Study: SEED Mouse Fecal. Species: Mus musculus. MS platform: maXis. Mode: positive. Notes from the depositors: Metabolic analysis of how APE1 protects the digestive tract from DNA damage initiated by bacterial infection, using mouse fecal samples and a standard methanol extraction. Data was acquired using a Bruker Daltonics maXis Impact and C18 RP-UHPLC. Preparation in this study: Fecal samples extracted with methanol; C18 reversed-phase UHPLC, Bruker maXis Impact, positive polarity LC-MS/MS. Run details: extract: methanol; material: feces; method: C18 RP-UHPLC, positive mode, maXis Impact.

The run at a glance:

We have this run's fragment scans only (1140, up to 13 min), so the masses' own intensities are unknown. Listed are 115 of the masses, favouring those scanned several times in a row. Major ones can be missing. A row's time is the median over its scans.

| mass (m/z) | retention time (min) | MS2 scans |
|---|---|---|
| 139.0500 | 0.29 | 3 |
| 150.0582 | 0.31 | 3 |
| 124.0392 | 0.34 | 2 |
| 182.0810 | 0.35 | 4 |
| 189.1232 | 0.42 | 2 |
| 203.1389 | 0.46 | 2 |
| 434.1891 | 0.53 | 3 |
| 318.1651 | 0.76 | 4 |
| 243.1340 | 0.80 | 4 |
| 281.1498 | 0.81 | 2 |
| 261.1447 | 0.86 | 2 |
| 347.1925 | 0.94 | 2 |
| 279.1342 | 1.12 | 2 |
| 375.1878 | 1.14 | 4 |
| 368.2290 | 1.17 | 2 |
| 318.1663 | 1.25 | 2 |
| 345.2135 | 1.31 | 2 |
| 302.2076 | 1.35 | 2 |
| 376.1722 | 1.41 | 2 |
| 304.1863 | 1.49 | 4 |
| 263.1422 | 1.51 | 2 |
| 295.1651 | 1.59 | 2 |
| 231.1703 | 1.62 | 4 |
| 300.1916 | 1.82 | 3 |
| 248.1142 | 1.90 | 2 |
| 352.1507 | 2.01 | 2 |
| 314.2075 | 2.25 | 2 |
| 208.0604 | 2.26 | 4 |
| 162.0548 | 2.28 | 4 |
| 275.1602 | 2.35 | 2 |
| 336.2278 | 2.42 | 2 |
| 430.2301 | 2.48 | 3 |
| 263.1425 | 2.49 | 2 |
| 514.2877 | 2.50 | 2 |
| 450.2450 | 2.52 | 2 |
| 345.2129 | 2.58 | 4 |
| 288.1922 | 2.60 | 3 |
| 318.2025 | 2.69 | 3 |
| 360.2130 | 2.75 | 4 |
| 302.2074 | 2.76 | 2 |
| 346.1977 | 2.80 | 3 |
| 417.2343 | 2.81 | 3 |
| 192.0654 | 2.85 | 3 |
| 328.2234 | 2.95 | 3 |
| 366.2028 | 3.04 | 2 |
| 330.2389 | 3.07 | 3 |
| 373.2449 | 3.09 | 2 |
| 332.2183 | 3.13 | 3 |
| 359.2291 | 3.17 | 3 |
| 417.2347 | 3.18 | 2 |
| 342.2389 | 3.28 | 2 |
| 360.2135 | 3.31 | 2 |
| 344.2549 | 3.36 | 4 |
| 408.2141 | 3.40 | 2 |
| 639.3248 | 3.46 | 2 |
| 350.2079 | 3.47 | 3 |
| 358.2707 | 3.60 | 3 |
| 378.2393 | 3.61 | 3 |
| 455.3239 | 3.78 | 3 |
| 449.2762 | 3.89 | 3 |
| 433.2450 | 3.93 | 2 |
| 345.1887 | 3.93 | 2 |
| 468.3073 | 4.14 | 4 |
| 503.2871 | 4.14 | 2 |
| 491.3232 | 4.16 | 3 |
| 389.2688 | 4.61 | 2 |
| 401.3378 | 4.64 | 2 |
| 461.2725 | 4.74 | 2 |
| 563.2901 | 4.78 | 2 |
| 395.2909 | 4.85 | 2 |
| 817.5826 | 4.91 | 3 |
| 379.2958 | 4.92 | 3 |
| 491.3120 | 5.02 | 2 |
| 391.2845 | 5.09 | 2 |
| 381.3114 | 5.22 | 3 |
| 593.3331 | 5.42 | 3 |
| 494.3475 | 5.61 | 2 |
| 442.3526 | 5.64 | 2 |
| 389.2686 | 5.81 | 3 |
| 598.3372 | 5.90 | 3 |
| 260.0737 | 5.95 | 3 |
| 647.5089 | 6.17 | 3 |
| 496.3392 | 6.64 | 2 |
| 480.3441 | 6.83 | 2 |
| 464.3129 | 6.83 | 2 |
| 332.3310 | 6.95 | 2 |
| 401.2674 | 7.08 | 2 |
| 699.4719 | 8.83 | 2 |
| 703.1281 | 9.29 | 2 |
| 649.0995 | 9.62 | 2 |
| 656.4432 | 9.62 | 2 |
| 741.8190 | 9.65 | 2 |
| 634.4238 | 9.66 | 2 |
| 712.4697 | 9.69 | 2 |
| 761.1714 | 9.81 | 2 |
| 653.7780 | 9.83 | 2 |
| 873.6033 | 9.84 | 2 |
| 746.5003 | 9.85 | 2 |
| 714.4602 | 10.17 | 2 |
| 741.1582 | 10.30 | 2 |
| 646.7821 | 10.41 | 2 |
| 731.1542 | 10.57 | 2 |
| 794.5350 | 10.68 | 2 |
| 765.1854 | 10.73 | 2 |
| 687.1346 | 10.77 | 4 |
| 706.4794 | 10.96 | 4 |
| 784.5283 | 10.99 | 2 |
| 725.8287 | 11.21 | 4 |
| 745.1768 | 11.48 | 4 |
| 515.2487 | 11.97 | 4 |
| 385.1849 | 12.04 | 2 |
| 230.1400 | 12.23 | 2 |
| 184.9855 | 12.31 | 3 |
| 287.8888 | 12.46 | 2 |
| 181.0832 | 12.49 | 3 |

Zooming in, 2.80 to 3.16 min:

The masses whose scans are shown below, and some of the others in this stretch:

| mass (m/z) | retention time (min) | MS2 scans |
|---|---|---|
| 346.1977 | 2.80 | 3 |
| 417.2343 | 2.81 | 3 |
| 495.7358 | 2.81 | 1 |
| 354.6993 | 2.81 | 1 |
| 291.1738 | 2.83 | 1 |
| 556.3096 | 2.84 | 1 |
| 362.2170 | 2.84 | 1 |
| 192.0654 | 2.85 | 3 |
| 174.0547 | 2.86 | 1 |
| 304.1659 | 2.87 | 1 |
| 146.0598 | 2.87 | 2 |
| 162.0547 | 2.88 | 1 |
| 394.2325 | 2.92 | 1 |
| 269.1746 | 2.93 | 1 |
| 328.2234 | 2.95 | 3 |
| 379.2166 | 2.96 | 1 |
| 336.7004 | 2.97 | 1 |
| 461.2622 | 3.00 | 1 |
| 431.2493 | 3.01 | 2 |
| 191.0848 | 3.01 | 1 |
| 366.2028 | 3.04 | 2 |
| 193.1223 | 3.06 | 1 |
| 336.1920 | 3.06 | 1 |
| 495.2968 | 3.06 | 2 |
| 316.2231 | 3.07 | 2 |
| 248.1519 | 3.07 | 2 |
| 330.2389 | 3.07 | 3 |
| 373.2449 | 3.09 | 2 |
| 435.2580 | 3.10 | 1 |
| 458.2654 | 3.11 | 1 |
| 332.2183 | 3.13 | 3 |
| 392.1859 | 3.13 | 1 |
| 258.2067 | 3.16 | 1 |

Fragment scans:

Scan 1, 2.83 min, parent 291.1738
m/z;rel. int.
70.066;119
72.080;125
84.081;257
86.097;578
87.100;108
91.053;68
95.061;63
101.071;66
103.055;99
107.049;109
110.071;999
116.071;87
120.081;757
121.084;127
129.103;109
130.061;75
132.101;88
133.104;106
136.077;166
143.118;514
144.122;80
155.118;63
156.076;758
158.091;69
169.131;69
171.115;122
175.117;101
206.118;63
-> Small ions: 155.118 C8H15N2O+, 143.118 C7H15N2O+, 116.071 C5H10NO2+, 101.071 C4H9N2O+, 86.097 C5H12N+, 84.081 C5H10N+, 72.080 C4H10N+. Formula: undetermined. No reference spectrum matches.

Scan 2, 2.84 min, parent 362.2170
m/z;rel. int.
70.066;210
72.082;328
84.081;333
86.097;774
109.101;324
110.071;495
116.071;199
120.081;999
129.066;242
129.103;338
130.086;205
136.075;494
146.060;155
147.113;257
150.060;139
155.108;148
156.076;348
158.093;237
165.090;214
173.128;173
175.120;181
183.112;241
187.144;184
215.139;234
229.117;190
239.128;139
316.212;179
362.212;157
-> Probably CAR 10:1;O3, C17H31NO7, as [M+H]+. A better scan would help confirm this. Estimated probability 0.75.
Peak assignments: 70.066: C4H8N+; 84.081: C5H10N+; 86.097: C5H12N+; 109.101: C8H13+; 116.071: C5H10NO2+; 120.081: C8H10N+; 130.086: C6H12NO2+; 136.075: C8H10NO+; 146.060: C9H8NO+; 165.090: C10H13O2+; 316.212: C16H30NO5+ loss of CH2O2

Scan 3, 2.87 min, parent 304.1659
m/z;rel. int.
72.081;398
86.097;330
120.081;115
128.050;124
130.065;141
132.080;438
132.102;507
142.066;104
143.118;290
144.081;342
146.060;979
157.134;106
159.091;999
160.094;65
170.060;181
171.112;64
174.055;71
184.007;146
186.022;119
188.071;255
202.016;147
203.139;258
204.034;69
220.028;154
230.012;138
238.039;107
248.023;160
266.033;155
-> [M+H]+ of C16H21N3O3; a weak lead is Val-trp, CC(C)C(N)C(=O)NC(Cc1c[nH]c2ccccc12)C(=O)O or something close to it. Estimated probability 0.58.
Peak assignments: 72.081: C4H10N+; 86.097: C5H12N+; 120.081: C8H10N+; 128.050: C9H6N+; 130.065: C9H8N+; 132.080: C9H10N+; 132.102: C6H14NO2+; 142.066: C10H8N+; 143.118: C7H15N2O+; 144.081: C10H10N+; 146.060: C9H8NO+; 157.134: C8H17N2O+; 159.091: C10H11N2+; 170.060: C11H8NO+; 171.112: C8H15N2O2+; 174.055: C10H8NO2+; 188.071: C11H10NO2+

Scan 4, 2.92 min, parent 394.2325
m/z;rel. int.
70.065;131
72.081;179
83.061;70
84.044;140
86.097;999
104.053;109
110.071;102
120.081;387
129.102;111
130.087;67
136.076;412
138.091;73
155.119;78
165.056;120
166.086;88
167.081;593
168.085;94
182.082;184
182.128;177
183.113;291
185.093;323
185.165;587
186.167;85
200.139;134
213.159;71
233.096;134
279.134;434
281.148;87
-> Best ion formula, uncertain: C20H32N3O5+. Estimated probability 0.67.
Peak assignments: 70.065: C4H8N+; 72.081: C4H10N+; 83.061: C4H7N2+; 84.044: C4H6NO+; 86.097: C5H12N+; 110.071: C5H8N3+; 120.081: C8H10N+; 129.102: C6H13N2O+; 130.087: C6H12NO2+; 136.076: C8H10NO+; 138.091: C8H12NO+; 155.119: C8H15N2O+; 166.086: C9H12NO2+; 167.081: C8H11N2O2+; 182.082: C9H12NO3+; 182.128: C9H16N3O+; 183.113: C9H15N2O2+; 185.165: C10H21N2O+; 200.139: C9H18N3O2+; 213.159: C11H21N2O2+; 233.096: C17H13O+; 279.134: C14H19N2O4+; 281.148: C14H21N2O4+

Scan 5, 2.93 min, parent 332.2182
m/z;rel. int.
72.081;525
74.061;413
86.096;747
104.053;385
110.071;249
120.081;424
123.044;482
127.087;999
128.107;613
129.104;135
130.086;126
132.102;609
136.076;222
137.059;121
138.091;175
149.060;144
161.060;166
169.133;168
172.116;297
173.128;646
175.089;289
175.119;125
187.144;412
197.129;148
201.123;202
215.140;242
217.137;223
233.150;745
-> Likely formula C15H29N3O5 ([M+H]+, ion C15H30N3O5+). Estimated probability 0.98.
Peak assignments: 72.081: C4H10N+; 74.061: C3H8NO+; 86.096: C5H12N+; 110.071: C5H8N3+; 120.081: C8H10N+; 123.044: C7H7O2+; 127.087: C6H11N2O+; 128.107: C7H14NO+; 130.086: C6H12NO2+; 132.102: C6H14NO2+; 136.076: C8H10NO+; 137.059: C8H9O2+; 138.091: C8H12NO+; 149.060: C9H9O2+; 161.060: C10H9O2+; 169.133: C9H17N2O+; 173.128: C8H17N2O2+; 187.144: C9H19N2O2+; 197.129: C10H17N2O2+; 201.123: C9H17N2O3+; 215.140: C10H19N2O3+; 233.150: C10H21N2O4+ loss of C5H9NO
Chance of each structure for C15H29N3O5 [M+H]+: 0.08 Thr-Val-Leu, CC(C)CC(NC(=O)C(NC(=O)C(N)C(C)O)C(C)C)C(=O)O; 0.05 Val-Thr-Ile, CCC(C)C(NC(=O)C(NC(=O)C(N)C(C)C)C(C)O)C(=O)O; 0.87 none of these

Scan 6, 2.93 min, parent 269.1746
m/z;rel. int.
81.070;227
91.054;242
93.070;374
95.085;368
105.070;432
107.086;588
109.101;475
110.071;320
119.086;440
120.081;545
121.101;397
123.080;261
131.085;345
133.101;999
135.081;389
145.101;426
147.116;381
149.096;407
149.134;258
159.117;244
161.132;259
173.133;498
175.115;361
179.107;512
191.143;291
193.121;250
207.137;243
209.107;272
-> Small ions: 161.132 C12H17+, 149.096 C10H13O+, 147.116 C11H15+, 135.081 C9H11O+, 133.101 C10H13+, 123.080 C8H11O+, 121.101 C9H13+, 120.081 C8H10N+, 119.086 C9H11+, 110.071 C5H8N3+, 109.101 C8H13+, 107.086 C8H11+, 105.070 C8H9+, 95.085 C7H11+, 93.070 C7H9+, 91.054 C7H7+, 81.070 C6H9+. Formula: undetermined. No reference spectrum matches.

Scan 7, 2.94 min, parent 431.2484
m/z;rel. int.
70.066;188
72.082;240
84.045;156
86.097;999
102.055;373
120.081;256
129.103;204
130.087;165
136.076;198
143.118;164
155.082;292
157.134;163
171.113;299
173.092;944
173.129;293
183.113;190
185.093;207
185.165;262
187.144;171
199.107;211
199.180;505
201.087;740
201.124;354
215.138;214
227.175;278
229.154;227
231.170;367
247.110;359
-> Likely formula C19H34N4O7 ([M+H]+, ion C19H35N4O7+). Estimated probability 0.93.
Peak assignments: 70.066: C4H8N+; 72.082: C4H10N+; 84.045: C4H6NO+; 86.097: C5H12N+; 102.055: C4H8NO2+; 120.081: C8H10N+; 129.103: C6H13N2O+; 130.087: C6H12NO2+; 136.076: C8H10NO+; 143.118: C7H15N2O+; 155.082: C7H11N2O2+; 157.134: C8H17N2O+; 171.113: C8H15N2O2+; 173.092: C7H13N2O3+; 173.129: C8H17N2O2+; 183.113: C9H15N2O2+; 185.093: C8H13N2O3+; 185.165: C10H21N2O+; 187.144: C9H19N2O2+; 199.107: C9H15N2O3+; 199.180: C11H23N2O+; 201.087: C8H13N2O4+; 201.124: C9H17N2O3+; 215.138: C10H19N2O3+; 227.175: C12H23N2O2+; 229.154: C11H21N2O3+; 231.170: C11H23N2O3+

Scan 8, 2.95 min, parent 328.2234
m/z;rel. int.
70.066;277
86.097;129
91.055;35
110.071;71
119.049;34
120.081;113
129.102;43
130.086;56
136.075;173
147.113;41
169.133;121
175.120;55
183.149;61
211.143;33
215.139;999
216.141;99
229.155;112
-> Likely formula C16H29N3O4 ([M+H]+, ion C16H30N3O4+). Estimated probability 0.97.
Peak assignments: 70.066: C4H8N+; 86.097: C5H12N+; 110.071: C5H8N3+; 120.081: C8H10N+; 129.102: C6H13N2O+; 130.086: C6H12NO2+; 136.075: C8H10NO+; 147.113: C6H15N2O2+; 169.133: C9H17N2O+; 183.149: C10H19N2O+; 215.139: C10H19N2O3+; 229.155: C11H21N2O3+ loss of C5H9NO
Chance of each structure for C16H29N3O4 [M+H]+: 0.27 Leu-Pro-Val, CC(C)CC(N)C(=O)N1CCCC1C(=O)NC(C(=O)O)C(C)C; 0.23 Ile-Pro-Val, CCC(C)C(N)C(=O)N1CCCC1C(=O)NC(C(=O)O)C(C)C; 0.50 none of these

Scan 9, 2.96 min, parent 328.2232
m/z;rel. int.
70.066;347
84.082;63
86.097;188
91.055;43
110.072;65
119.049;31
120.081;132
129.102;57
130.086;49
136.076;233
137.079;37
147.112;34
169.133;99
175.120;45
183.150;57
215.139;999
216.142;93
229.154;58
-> Likely formula C16H29N3O4 ([M+H]+, ion C16H30N3O4+). Estimated probability 0.98.
Peak assignments: 70.066: C4H8N+; 84.082: C5H10N+; 86.097: C5H12N+; 91.055: C7H7+; 110.072: C5H8N3+; 120.081: C8H10N+; 129.102: C6H13N2O+; 130.086: C6H12NO2+; 136.076: C8H10NO+; 169.133: C9H17N2O+; 183.150: C10H19N2O+; 215.139: C10H19N2O3+; 229.154: C11H21N2O3+ loss of C5H9NO
Chance of each structure for C16H29N3O4 [M+H]+: 0.27 Leu-Pro-Val, CC(C)CC(N)C(=O)N1CCCC1C(=O)NC(C(=O)O)C(C)C; 0.23 Ile-Pro-Val, CCC(C)C(N)C(=O)N1CCCC1C(=O)NC(C(=O)O)C(C)C; 0.50 none of these

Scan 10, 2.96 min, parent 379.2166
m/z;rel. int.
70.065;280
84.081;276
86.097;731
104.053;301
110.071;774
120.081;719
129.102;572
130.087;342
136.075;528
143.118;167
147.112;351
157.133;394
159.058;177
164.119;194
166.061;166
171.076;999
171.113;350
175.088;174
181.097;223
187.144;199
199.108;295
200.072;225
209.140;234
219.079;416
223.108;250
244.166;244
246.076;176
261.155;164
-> Small ions: 171.076 C7H11N2O3+, 157.133 C8H17N2O+, 147.112 C6H15N2O2+, 143.118 C7H15N2O+, 130.087 C6H12NO2+, 129.102 C6H13N2O+, 120.081 C8H10N+, 86.097 C5H12N+, 84.081 C5H10N+, 70.065 C4H8N+. Formula: undetermined. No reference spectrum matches.

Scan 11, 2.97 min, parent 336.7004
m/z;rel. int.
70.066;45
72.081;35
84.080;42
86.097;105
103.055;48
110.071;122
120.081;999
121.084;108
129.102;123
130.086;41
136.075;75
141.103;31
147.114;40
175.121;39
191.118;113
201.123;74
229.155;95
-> Small ions: 129.102 C6H13N2O+, 120.081 C8H10N+, 110.071 C5H8N3+, 86.097 C5H12N+. Formula: undetermined. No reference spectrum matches.

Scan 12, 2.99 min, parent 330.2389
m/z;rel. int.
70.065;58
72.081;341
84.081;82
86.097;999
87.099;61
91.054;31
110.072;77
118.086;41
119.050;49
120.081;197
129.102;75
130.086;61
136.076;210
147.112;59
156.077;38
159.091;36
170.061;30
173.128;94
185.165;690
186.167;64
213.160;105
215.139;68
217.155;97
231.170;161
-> Likely formula C16H31N3O4 ([M+H]+, ion C16H32N3O4+). Estimated probability 0.96.
Peak assignments: 70.065: C4H8N+; 72.081: C4H10N+; 84.081: C5H10N+; 86.097: C5H12N+; 110.072: C5H8N3+; 118.086: C5H12NO2+; 119.050: C8H7O+; 120.081: C8H10N+; 129.102: C6H13N2O+; 130.086: C6H12NO2+; 136.076: C8H10NO+; 147.112: C6H15N2O2+; 173.128: C8H17N2O2+; 185.165: C10H21N2O+; 213.160: C11H21N2O2+; 215.139: C10H19N2O3+; 217.155: C10H21N2O3+; 231.170: C11H23N2O3+ loss of C5H9NO
Chance of each structure for C16H31N3O4 [M+H]+: 0.11 Leu-Val-Val, CC(C)CC(N)C(=O)NC(C(=O)NC(C(=O)O)C(C)C)C(C)C; 0.05 Ile-Val-Val, CCC(C)C(N)C(=O)NC(C(=O)NC(C(=O)O)C(C)C)C(C)C; 0.05 Val-Ile-Val, CCC(C)C(NC(=O)C(N)C(C)C)C(=O)NC(C(=O)O)C(C)C; 0.03 Val-Leu-Val, CC(C)CC(NC(=O)C(N)C(C)C)C(=O)NC(C(=O)O)C(C)C; 0.76 none of these

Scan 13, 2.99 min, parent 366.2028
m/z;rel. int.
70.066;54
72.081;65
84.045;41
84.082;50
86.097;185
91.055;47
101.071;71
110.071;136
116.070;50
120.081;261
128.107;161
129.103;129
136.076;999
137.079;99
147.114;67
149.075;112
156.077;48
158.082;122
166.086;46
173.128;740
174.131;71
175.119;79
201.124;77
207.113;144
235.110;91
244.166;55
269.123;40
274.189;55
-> Likely formula C18H27N3O5 ([M+H]+, ion C18H28N3O5+). Estimated probability 0.96.
Peak assignments: 70.066: C4H8N+; 72.081: C4H10N+; 84.045: C4H6NO+; 84.082: C5H10N+; 86.097: C5H12N+; 91.055: C7H7+; 101.071: C4H9N2O+; 110.071: C5H8N3+; 116.070: C5H10NO2+; 120.081: C8H10N+; 128.107: C7H14NO+; 129.103: C6H13N2O+; 136.076: C8H10NO+; 147.114: C6H15N2O2+; 156.077: C6H10N3O2+; 158.082: C7H12NO3+; 166.086: C9H12NO2+; 173.128: C8H17N2O2+; 207.113: C11H15N2O2+; 244.166: C11H22N3O3+
Chance of each structure for C18H27N3O5 [M+H]+: 0.05 Ala-Tyr-Leu, CC(C)CC(NC(=O)C(Cc1ccc(O)cc1)NC(=O)C(C)N)C(=O)O; 0.04 Ala-Tyr-Ile, CCC(C)C(NC(=O)C(Cc1ccc(O)cc1)NC(=O)C(C)N)C(=O)O; 0.04 Tyr-Ala-Leu, CC(C)CC(NC(=O)C(C)NC(=O)C(N)Cc1ccc(O)cc1)C(=O)O; 0.87 none of these

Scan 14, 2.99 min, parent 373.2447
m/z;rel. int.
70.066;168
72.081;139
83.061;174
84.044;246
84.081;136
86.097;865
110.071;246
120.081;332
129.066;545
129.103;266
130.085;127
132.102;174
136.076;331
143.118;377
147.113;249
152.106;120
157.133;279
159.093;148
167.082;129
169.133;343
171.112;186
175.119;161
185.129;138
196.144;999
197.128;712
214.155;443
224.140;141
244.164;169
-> Likely formula C17H32N4O5 ([M+H]+, ion C17H33N4O5+). Estimated probability 0.96.
Peak assignments: 70.066: C4H8N+; 72.081: C4H10N+; 83.061: C4H7N2+; 84.044: C4H6NO+; 84.081: C5H10N+; 86.097: C5H12N+; 110.071: C5H8N3+; 120.081: C8H10N+; 129.066: C5H9N2O2+; 129.103: C6H13N2O+; 132.102: C6H14NO2+; 136.076: C8H10NO+; 143.118: C7H15N2O+; 147.113: C6H15N2O2+; 152.106: C9H14NO+; 157.133: C8H17N2O+; 167.082: C8H11N2O2+; 169.133: C9H17N2O+; 171.112: C8H15N2O2+; 175.119: C6H15N4O2+; 185.129: C9H17N2O2+; 196.144: C10H18N3O+; 197.128: C10H17N2O2+; 214.155: C10H20N3O2+; 224.140: C11H18N3O2+

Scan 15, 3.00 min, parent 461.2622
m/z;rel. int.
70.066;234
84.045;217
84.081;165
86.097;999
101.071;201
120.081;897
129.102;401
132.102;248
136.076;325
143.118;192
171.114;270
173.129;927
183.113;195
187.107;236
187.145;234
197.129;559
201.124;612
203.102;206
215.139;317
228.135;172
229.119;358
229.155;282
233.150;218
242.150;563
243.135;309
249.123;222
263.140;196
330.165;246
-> Small ions: 143.118 C7H15N2O+, 136.076 C8H10NO+, 132.102 C6H14NO2+, 129.102 C6H13N2O+, 120.081 C8H10N+, 101.071 C4H9N2O+, 86.097 C5H12N+, 84.081 C5H10N+, 84.045 C4H6NO+. Formula: undetermined. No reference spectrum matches.

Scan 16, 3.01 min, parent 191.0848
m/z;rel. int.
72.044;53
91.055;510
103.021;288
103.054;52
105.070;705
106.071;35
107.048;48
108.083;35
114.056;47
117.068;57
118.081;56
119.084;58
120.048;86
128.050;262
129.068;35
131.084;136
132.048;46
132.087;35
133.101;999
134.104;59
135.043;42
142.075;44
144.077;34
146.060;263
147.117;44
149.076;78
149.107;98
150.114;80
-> Best ion formula, uncertain: C7H15N2O2S+. The call may need more than this one scan. Some main peaks are unassigned, so the spectrum may be mixed.

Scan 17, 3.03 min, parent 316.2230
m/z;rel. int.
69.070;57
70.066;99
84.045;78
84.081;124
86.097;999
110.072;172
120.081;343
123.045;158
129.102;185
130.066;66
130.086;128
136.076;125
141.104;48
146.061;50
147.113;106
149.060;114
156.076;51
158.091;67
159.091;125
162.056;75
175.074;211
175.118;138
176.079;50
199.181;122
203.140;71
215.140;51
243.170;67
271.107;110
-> Best ion formula, uncertain: C15H30N3O4+. A better scan would help confirm this. Estimated probability 0.80.
Peak assignments: 69.070: C5H9+; 70.066: C4H8N+; 84.081: C5H10N+; 86.097: C5H12N+; 110.072: C5H8N3+; 120.081: C8H10N+; 123.045: C7H7O2+; 129.102: C6H13N2O+; 130.066: C9H8N+; 130.086: C6H12NO2+; 136.076: C8H10NO+; 147.113: C6H15N2O2+; 149.060: C9H9O2+; 156.076: C6H10N3O2+; 159.091: C10H11N2+; 199.181: C11H23N2O+; 203.140: C9H19N2O3+; 215.140: C10H19N2O3+; 243.170: C12H23N2O3+ loss of C3H7NO

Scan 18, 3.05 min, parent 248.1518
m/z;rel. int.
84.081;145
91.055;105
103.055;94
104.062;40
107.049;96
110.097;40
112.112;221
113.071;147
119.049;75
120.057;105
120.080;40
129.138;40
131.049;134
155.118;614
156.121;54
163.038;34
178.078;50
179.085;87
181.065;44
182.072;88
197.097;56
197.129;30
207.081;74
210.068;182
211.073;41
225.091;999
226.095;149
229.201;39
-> Small ions: 155.118 C8H15N2O+, 113.071 C5H9N2O+, 112.112 C7H14N+, 84.081 C5H10N+. Formula: undetermined. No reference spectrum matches.

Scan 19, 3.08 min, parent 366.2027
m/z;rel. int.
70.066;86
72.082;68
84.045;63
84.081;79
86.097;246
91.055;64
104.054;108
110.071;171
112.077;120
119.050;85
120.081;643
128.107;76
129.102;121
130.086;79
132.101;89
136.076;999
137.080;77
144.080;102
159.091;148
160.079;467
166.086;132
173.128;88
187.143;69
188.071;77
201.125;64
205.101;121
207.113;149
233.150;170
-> Likely formula C18H27N3O5 ([M+H]+, ion C18H28N3O5+). Estimated probability 0.90.
Peak assignments: 70.066: C4H8N+; 84.045: C4H6NO+; 84.081: C5H10N+; 86.097: C5H12N+; 91.055: C7H7+; 110.071: C5H8N3+; 119.050: C8H7O+; 120.081: C8H10N+; 128.107: C7H14NO+; 129.102: C6H13N2O+; 130.086: C6H12NO2+; 132.101: C6H14NO2+; 136.076: C8H10NO+; 144.080: C10H10N+; 159.091: C10H11N2+; 166.086: C9H12NO2+; 173.128: C8H17N2O2+; 187.143: C9H19N2O2+; 188.071: C11H10NO2+; 205.101: C16H13+; 207.113: C11H15N2O2+; 233.150: C10H21N2O4+

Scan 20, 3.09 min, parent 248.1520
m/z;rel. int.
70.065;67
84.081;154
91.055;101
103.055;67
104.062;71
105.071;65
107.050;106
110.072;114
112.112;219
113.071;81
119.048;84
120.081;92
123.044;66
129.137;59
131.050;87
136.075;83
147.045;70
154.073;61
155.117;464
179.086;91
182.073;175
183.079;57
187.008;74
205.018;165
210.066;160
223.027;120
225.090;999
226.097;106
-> Small ions: 113.071 C5H9N2O+, 112.112 C7H14N+, 84.081 C5H10N+, 70.065 C4H8N+. Formula: undetermined. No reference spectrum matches.

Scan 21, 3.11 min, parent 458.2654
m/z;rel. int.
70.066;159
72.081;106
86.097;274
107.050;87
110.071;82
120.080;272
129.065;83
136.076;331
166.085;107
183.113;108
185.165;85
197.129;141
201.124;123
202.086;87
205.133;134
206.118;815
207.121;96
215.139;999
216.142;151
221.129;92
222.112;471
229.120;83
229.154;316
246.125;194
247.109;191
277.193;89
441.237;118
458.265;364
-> Likely formula C25H35N3O5 ([M+H]+, ion C25H36N3O5+). Estimated probability 0.88.
Peak assignments: 70.066: C4H8N+; 72.081: C4H10N+; 86.097: C5H12N+; 107.050: C7H7O+; 110.071: C5H8N3+; 120.080: C8H10N+; 129.065: C5H9N2O2+; 136.076: C8H10NO+; 183.113: C9H15N2O2+; 185.165: C10H21N2O+; 197.129: C10H17N2O2+; 201.124: C9H17N2O3+; 202.086: C12H12NO2+; 205.133: C12H17N2O+; 206.118: C12H16NO2+; 215.139: C10H19N2O3+; 221.129: C12H17N2O2+; 222.112: C12H16NO3+; 229.154: C11H21N2O3+; 247.109: C13H15N2O3+; 441.237: C25H33N2O5+ loss of NH3; 458.265: C25H36N3O5+ (precursor)
Chance of each structure for C25H35N3O5 [M+H]+: 0.05 NCCCCN(CCCNC(=O)CCc1ccc(O)cc1)C(=O)CCc1ccc(O)c(O)c1 (in silico); 0.05 O=C(CCc1ccc(O)c(O)c1)NCCCCNCCCNC(=O)CCc1ccc(O)cc1 (in silico); 0.90 none of these

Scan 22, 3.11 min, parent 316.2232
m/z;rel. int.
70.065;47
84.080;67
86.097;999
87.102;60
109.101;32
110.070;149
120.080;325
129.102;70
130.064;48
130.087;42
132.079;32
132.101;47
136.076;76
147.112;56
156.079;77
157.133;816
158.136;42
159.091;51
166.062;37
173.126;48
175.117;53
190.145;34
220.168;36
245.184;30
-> Best ion formula, uncertain: C15H30N3O4+. Estimated probability 0.82.
Peak assignments: 70.065: C4H8N+; 84.080: C5H10N+; 86.097: C5H12N+; 110.070: C5H8N3+; 120.080: C8H10N+; 129.102: C6H13N2O+; 130.064: C9H8N+; 130.087: C6H12NO2+; 136.076: C8H10NO+; 147.112: C6H15N2O2+; 157.133: C8H17N2O+; 159.091: C10H11N2+

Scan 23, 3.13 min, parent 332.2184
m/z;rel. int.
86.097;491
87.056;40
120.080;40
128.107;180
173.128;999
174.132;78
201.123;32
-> Likely formula C15H29N3O5 ([M+H]+, ion C15H30N3O5+). Estimated probability 0.98. Likely class: Carboxylic acids and derivatives.
Peak assignments: 86.097: C5H12N+; 87.056: C3H7N2O+; 120.080: C8H10N+; 128.107: C7H14NO+; 173.128: C8H17N2O2+
Chance of each structure for C15H29N3O5 [M+H]+: 0.16 Ser-Ile-Ile, CCC(C)C(NC(=O)C(NC(=O)C(N)CO)C(C)CC)C(=O)O; 0.10 Ser-Ile-Leu, CCC(C)C(NC(=O)C(N)CO)C(=O)NC(CC(C)C)C(=O)O; 0.04 Ser-Leu-Leu, CC(C)CC(NC(=O)C(CC(C)C)NC(=O)C(N)CO)C(=O)O; 0.04 Ser-Leu-Ile, CCC(C)C(NC(=O)C(CC(C)C)NC(=O)C(N)CO)C(=O)O; 0.66 none of these

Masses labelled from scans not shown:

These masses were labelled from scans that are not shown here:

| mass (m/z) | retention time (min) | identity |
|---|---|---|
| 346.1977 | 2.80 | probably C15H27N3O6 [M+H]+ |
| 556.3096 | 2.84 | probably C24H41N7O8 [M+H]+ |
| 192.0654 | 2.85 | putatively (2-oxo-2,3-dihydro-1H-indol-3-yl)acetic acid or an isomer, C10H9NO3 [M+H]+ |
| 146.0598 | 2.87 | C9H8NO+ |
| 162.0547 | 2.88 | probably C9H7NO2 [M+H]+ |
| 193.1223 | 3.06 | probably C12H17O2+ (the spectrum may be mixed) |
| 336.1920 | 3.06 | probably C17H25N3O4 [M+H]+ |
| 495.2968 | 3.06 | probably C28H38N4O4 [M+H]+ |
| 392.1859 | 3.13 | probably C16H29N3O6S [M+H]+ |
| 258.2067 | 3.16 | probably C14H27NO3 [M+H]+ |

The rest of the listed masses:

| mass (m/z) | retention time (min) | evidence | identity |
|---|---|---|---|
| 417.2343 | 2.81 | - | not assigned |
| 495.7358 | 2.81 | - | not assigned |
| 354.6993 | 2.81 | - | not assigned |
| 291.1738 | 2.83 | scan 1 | not assigned |
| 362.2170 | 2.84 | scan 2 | likely CAR 10:1;O3, C17H31NO7 [M+H]+ |
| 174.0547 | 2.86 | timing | probably [M+H-H2O]+ of the molecule that gives 192.0654 (putatively (2-oxo-2,3-dihydro-1H-indol-3-yl)acetic acid or an isomer) |
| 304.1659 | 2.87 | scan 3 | tentatively Val-trp or an isomer, C16H21N3O3 [M+H]+ |
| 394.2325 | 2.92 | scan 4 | tentatively C20H32N3O5+ |
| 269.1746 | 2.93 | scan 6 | not assigned |
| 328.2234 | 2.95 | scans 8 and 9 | probably C16H29N3O4 [M+H]+ |
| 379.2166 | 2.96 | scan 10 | not assigned |
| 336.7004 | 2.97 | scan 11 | not assigned |
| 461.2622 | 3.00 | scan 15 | not assigned |
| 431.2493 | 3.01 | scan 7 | probably C19H34N4O7 [M+H]+ |
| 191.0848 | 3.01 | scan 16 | tentatively C7H15N2O2S+ (the spectrum may be mixed) |
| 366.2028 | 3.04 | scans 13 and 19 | probably C18H27N3O5 [M+H]+ |
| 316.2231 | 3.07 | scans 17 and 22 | tentatively C15H30N3O4+ |
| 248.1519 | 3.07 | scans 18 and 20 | not assigned |
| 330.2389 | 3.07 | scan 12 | probably C16H31N3O4 [M+H]+ |
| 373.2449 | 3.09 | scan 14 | probably C17H32N4O5 [M+H]+ |
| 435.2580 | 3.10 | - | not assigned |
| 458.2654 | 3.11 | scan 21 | probably C25H35N3O5 [M+H]+ |
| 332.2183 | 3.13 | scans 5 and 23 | probably C15H29N3O5 [M+H]+ |

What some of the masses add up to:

- At 2.85 min, 2 masses probably come from one molecule, putatively (2-oxo-2,3-dihydro-1H-indol-3-yl)acetic acid or an isomer (C10H9NO3): 192.0654 [M+H]+ and 174.0547 [M+H-H2O]+.